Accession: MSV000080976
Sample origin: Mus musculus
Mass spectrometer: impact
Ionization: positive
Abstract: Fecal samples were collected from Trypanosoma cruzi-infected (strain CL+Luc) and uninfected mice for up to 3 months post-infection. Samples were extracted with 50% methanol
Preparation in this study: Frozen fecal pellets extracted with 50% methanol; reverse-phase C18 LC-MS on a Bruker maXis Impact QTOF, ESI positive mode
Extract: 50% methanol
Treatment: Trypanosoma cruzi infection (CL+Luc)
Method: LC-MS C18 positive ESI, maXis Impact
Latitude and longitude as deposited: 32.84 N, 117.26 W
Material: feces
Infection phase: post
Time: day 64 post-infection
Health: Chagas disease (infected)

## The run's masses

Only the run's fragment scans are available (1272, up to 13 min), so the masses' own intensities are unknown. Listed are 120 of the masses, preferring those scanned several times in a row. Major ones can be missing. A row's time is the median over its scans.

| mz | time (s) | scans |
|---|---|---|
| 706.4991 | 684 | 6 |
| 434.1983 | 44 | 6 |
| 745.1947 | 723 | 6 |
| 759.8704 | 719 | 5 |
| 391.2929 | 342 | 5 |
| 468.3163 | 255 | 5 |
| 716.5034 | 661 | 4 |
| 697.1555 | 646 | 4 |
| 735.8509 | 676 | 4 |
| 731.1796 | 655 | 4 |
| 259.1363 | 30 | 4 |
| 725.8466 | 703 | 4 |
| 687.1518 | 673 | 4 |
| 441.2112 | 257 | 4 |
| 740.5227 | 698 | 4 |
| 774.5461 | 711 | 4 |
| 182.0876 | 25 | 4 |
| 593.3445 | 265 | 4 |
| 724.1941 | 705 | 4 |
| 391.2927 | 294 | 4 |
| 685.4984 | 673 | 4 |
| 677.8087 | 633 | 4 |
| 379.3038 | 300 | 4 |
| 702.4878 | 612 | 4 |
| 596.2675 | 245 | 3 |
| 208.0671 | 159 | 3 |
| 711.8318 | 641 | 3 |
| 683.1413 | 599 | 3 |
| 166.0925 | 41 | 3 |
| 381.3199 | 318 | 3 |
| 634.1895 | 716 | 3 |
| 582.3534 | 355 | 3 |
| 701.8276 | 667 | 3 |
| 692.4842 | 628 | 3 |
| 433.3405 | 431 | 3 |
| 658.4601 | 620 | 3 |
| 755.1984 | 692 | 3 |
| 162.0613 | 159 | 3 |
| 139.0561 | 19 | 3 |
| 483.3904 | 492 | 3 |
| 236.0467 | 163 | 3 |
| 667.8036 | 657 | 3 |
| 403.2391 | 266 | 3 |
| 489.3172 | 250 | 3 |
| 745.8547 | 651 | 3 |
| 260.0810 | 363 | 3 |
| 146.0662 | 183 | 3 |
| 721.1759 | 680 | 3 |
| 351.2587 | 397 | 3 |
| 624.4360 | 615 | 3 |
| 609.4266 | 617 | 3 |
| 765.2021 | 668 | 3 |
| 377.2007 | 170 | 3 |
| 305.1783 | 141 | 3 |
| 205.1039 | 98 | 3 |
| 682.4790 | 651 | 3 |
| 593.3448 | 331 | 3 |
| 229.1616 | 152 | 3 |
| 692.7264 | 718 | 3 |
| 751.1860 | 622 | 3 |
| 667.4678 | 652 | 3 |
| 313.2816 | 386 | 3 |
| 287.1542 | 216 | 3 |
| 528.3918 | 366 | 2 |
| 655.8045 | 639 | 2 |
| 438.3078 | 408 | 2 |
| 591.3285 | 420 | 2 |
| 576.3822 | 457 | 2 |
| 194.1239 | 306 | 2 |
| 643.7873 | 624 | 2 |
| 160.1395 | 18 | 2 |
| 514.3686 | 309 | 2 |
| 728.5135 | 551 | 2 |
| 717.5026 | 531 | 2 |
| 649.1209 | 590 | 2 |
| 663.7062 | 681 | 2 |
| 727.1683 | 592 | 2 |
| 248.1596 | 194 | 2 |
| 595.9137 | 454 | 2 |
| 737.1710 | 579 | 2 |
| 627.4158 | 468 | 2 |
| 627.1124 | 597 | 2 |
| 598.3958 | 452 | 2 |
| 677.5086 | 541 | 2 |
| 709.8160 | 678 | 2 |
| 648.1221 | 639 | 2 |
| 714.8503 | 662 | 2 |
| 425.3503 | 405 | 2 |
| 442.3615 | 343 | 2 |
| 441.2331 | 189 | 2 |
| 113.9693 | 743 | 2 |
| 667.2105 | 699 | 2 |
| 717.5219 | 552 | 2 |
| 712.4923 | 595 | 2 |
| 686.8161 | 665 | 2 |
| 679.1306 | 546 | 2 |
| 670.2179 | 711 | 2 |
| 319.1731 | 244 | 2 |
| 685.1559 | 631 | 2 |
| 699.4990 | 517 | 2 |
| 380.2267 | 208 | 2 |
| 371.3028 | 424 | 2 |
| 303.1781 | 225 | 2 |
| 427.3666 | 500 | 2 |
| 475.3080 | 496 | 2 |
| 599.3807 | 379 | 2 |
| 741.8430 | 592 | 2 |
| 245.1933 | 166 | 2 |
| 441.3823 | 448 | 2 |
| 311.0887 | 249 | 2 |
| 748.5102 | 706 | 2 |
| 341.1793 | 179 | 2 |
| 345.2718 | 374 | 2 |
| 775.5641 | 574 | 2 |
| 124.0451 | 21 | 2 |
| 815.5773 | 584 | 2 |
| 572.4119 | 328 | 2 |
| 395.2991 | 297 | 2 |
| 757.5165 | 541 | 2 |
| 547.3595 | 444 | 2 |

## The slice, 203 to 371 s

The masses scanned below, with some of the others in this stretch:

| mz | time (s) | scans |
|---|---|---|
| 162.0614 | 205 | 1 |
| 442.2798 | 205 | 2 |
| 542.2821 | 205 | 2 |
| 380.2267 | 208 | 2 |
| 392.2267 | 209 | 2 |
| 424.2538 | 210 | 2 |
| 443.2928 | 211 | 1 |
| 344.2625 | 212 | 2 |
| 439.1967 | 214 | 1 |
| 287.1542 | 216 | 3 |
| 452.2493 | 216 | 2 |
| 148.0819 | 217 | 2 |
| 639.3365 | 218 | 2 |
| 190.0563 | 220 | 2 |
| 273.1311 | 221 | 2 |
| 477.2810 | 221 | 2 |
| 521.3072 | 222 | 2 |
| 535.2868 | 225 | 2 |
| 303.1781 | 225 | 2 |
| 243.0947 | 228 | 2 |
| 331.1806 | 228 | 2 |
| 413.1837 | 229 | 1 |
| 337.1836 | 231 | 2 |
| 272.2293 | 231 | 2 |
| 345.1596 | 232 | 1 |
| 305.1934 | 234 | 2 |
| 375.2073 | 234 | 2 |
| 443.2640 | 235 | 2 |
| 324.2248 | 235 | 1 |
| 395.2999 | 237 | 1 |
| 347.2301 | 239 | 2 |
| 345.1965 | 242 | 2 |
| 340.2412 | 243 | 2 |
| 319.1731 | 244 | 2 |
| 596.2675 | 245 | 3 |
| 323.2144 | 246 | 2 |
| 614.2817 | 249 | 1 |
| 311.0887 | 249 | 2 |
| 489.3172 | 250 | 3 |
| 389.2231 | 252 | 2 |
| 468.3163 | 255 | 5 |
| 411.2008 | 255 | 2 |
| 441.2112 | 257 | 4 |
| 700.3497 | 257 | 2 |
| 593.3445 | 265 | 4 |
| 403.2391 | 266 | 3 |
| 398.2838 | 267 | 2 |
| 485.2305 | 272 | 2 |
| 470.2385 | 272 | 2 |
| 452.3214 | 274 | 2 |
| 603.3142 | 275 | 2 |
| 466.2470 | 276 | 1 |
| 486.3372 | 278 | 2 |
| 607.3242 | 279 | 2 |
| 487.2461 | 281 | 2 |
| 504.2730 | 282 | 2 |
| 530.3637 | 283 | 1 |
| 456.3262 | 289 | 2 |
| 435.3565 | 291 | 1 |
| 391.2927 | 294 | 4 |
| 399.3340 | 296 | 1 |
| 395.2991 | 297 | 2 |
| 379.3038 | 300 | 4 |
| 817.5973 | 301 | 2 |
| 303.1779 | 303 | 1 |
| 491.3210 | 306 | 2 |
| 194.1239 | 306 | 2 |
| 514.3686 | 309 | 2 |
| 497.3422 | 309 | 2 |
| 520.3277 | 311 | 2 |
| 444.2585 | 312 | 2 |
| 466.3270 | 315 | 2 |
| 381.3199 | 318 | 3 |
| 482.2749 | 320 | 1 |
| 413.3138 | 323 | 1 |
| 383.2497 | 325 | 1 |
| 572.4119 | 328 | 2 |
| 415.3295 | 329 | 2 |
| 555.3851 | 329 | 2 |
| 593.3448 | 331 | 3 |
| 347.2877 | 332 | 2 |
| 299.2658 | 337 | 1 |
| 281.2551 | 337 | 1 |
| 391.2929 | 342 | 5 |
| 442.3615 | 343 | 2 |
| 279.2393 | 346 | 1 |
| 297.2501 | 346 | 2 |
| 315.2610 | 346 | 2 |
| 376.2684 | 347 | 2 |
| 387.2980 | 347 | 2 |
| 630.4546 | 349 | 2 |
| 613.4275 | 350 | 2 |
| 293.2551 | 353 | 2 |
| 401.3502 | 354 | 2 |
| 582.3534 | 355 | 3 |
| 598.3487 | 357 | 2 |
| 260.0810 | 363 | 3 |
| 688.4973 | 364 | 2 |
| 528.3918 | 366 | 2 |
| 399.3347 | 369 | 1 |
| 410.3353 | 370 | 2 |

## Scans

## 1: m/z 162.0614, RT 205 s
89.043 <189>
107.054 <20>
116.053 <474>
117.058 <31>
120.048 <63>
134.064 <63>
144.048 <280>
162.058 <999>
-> Likely formula C6H11NO2S ([M+H]+, ion C6H12NO2S+). Confidence 0.85.
Peaks: 89.043 C4H9S+ | 107.054 C4H11OS+ | 116.053 C5H10NS+ | 120.048 C4H10NOS+ | 134.064 C5H12NOS+ | 144.048 C6H10NOS+ | 162.058 C6H12NO2S+ (precursor)

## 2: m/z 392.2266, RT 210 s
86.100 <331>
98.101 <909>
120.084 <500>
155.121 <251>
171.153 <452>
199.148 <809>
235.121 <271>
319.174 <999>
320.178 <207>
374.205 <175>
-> Unassigned.

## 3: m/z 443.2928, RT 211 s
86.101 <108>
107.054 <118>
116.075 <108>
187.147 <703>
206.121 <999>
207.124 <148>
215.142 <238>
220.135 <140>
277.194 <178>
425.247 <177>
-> Likely formula C21H38N4O6 ([M+H]+, ion C21H39N4O6+). Confidence 0.78.
Peaks: 187.147 C9H19N2O2+ | 206.121 C12H16NO2+ | 215.142 C10H19N2O3+ | 220.135 C13H18NO2+ | 277.194 C16H25N2O2+

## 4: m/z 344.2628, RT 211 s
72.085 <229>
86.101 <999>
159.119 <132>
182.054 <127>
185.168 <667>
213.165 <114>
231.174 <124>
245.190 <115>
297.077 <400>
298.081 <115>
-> Not annotated.

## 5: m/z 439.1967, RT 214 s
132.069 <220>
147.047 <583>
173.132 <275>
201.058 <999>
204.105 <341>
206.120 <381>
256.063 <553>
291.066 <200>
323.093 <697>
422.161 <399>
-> Likely calcium adduct ion: CaC16H35N2O9+. Confidence 0.51.

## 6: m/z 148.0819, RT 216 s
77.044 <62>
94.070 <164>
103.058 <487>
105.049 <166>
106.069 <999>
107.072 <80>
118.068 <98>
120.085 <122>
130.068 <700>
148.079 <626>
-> Likely formula C6H13NOS ([M+H]+, ion C6H14NOS+). Confidence 0.83.
Peaks: 103.058 C5H11S+ | 106.069 C4H12NS+ | 118.068 C5H12NS+ | 120.085 C5H14NS+ | 130.068 C6H12NS+ | 148.079 C6H14NOS+ (precursor)

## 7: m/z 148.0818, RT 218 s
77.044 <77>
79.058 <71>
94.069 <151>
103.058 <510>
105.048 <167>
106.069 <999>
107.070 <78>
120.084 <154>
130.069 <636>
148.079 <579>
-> Likely formula C6H13NOS ([M+H]+, ion C6H14NOS+). Confidence 0.83.
Peaks: 77.044 C3H9S+ | 103.058 C5H11S+ | 106.069 C4H12NS+ | 120.084 C5H14NS+ | 130.069 C6H12NS+ | 148.079 C6H14NOS+ (precursor)

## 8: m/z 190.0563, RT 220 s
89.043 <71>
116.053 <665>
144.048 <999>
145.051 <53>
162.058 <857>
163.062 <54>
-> Likely formula C7H11NO3S ([M+H]+, ion C7H12NO3S+). Confidence 0.89. Likely class: Carboxylic acids and derivatives.
Peaks: 89.043 C4H9S+ | 116.053 C5H10NS+ | 144.048 C6H10NOS+ | 162.058 C6H12NO2S+

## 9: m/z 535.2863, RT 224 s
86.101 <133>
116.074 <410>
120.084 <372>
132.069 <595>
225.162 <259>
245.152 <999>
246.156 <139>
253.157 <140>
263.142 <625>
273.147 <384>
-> Tentative formulas, best first: C28H43N2O6S+, score 0.10.

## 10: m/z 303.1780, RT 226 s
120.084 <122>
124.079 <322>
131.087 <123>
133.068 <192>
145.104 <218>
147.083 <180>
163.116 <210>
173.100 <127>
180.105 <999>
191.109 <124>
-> Unassigned.

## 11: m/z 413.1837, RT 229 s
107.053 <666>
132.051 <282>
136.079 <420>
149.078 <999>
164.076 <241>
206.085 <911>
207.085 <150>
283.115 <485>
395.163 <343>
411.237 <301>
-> Unknown.

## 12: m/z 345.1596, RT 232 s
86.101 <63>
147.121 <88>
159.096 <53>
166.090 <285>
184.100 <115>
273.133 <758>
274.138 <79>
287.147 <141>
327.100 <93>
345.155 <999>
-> Unassigned.

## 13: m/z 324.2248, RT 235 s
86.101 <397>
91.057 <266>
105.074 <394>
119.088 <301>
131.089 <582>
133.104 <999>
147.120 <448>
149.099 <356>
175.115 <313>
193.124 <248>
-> Not annotated.

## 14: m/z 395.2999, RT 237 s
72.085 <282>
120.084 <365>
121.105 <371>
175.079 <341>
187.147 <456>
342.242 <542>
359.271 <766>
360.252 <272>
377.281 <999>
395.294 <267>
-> No confident match or formula.

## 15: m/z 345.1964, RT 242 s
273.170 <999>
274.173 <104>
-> Tentative formulas, best first: C15H29N4O3S+, score 0.11.

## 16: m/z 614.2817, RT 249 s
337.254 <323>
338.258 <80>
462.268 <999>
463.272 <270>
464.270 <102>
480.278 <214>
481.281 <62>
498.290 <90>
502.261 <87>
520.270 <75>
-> Ion formula probably C33H41N3NaO7+. This ion alone may not settle the call. Confidence 0.55.

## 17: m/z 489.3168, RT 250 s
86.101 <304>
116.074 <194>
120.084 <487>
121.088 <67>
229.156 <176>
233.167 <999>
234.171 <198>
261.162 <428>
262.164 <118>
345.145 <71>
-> Ion formula probably C31H41N2O3+. The call may need more than this one scan. Confidence 0.54.
Peaks: 229.156 C11H21N2O3+ | 233.167 C14H21N2O+ | 261.162 C15H21N2O2+

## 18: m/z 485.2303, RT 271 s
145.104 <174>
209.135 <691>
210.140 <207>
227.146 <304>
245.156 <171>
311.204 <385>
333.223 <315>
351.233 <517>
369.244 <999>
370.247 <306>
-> Ion formula probably C24H38O8P+. Some main peaks are unassigned, so the spectrum may be mixed.

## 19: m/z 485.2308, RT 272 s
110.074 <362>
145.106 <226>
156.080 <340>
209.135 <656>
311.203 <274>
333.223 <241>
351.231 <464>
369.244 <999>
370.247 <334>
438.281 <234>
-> Ion formula probably C24H38O8P+.

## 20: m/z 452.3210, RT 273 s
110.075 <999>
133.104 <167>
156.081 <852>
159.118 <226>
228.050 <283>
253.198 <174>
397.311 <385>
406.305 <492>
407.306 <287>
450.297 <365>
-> Unknown.

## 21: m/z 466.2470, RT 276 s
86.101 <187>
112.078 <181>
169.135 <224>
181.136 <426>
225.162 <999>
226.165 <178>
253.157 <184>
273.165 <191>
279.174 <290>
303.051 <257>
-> Not annotated.

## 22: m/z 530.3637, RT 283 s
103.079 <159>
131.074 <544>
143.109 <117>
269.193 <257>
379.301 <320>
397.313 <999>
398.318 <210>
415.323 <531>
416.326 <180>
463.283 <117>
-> No confident match or formula.

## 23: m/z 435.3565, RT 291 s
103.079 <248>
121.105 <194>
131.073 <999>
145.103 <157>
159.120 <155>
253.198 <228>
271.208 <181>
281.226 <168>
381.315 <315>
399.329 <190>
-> Unknown.

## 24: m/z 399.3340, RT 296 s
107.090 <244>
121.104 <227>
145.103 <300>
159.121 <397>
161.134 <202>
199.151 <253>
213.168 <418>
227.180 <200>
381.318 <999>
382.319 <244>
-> No annotation.

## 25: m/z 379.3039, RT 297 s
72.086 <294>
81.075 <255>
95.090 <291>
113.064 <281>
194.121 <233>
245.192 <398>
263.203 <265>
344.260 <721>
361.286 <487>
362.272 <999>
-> Unknown.

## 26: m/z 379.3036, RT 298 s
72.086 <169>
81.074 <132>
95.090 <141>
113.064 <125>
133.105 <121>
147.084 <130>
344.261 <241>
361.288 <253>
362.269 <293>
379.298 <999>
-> Unassigned.

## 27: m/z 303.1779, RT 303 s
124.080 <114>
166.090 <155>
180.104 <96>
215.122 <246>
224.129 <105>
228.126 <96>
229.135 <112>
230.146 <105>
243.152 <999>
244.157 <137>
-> Ion formula probably C11H23N6O4+. The call may need more than this one scan. Some main peaks are unassigned, so the spectrum may be mixed.

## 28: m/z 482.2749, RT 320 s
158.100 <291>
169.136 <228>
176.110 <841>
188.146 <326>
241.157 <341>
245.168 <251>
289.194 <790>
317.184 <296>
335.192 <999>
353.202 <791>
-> Unknown.

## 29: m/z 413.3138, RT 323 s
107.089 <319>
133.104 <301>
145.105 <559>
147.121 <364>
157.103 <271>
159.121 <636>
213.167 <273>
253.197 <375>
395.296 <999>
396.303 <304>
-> Not annotated.

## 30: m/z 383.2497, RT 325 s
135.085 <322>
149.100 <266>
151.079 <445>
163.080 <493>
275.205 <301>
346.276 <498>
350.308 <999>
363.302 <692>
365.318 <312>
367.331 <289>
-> No annotation.

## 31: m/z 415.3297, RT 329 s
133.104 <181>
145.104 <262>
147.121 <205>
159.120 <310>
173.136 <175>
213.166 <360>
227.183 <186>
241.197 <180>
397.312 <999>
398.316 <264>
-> No confident match or formula.

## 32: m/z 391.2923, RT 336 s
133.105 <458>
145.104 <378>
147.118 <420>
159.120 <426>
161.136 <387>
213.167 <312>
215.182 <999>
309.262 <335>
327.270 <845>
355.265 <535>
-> Unassigned.

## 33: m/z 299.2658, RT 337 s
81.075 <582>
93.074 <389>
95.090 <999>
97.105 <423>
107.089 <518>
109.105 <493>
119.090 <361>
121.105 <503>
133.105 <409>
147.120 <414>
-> No annotation.

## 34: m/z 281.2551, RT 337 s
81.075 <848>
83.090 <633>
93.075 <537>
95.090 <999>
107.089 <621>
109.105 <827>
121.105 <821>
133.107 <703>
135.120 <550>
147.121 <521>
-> No annotation.

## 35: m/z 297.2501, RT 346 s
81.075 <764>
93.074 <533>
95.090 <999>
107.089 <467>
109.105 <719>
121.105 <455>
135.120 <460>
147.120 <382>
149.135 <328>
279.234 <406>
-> Unknown.

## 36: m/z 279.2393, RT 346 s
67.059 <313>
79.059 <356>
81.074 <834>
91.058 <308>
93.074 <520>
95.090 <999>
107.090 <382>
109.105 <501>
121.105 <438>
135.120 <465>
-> Unknown.

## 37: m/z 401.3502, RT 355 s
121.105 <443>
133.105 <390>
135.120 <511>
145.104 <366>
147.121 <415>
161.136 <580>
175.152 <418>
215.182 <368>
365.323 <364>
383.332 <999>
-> Not annotated.

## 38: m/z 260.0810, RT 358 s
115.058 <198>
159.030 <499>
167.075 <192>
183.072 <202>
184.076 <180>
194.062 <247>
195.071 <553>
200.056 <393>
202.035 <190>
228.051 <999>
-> Tentative formulas, best first: C11H18NO2S2+, score 0.16.

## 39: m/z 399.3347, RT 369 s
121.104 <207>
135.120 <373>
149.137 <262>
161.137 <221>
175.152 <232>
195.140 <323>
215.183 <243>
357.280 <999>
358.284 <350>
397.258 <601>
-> Ion formula probably C21H43N4O3+. The call may need more than this one scan. Some main peaks are unassigned, so the spectrum may be mixed.

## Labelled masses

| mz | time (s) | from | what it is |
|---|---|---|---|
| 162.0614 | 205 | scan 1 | probably C6H11NO2S [M+H]+ |
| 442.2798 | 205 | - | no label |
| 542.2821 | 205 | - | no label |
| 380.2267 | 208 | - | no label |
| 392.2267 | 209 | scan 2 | no label |
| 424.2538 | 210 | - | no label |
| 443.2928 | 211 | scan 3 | probably C21H38N4O6 [M+H]+ |
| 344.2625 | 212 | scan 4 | no label |
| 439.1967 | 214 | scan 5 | probably a calcium adduct ion |
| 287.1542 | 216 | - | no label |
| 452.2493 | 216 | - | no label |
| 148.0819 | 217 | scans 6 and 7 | probably C6H13NOS [M+H]+ |
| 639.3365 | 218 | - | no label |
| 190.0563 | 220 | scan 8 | probably C7H11NO3S [M+H]+ |
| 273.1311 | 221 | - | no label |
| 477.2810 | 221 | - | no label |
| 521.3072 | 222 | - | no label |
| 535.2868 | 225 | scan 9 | no label |
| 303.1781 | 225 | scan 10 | no label |
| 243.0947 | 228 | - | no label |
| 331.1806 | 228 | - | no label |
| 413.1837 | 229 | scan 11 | no label |
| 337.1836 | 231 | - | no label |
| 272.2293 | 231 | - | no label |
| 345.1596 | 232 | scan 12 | no label |
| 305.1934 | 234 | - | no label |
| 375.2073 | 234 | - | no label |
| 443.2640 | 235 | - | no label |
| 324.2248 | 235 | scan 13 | no label |
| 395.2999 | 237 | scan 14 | no label |
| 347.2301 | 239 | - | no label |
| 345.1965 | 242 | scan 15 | no label |
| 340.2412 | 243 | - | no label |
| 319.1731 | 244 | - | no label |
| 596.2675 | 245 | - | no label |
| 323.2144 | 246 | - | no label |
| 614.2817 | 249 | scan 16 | tentatively C33H41N3NaO7+ |
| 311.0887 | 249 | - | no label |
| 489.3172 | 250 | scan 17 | tentatively C31H41N2O3+ |
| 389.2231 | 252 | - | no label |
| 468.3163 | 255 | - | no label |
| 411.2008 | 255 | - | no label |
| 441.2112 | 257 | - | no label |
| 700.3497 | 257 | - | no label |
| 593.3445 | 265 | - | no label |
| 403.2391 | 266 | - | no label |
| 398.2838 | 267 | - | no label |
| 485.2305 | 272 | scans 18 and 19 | tentatively C24H38O8P+ (the spectrum may be mixed) |
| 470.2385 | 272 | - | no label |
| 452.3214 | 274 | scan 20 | no label |
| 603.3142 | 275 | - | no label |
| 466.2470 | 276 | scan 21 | no label |
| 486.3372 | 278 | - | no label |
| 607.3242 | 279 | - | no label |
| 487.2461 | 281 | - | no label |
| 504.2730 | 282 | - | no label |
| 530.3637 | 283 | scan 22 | no label |
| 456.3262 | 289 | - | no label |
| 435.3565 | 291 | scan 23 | no label |
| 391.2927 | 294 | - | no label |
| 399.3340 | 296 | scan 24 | no label |
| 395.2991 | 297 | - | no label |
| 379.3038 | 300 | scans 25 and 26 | no label |
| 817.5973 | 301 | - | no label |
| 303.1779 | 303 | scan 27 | tentatively C11H23N6O4+ (the spectrum may be mixed) |
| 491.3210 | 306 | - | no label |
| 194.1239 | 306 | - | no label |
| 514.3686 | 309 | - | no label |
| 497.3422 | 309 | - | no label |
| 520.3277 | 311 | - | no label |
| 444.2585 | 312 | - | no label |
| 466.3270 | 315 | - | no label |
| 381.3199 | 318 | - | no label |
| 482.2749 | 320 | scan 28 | no label |
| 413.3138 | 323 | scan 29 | no label |
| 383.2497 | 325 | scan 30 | no label |
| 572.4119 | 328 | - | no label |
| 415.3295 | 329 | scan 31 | no label |
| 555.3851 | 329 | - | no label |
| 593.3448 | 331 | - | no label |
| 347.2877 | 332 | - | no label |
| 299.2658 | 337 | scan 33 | no label |
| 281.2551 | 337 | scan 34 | no label |
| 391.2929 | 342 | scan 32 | no label |
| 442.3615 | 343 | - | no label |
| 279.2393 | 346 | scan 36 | no label |
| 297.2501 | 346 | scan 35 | no label |
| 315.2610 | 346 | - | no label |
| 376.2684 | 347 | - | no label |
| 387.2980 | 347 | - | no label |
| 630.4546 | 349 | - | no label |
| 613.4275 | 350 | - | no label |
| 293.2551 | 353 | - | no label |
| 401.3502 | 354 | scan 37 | no label |
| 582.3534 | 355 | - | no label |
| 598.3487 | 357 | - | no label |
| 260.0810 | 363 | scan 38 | no label |
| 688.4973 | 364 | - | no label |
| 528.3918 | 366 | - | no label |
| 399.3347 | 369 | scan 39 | tentatively C21H43N4O3+ (the spectrum may be mixed) |
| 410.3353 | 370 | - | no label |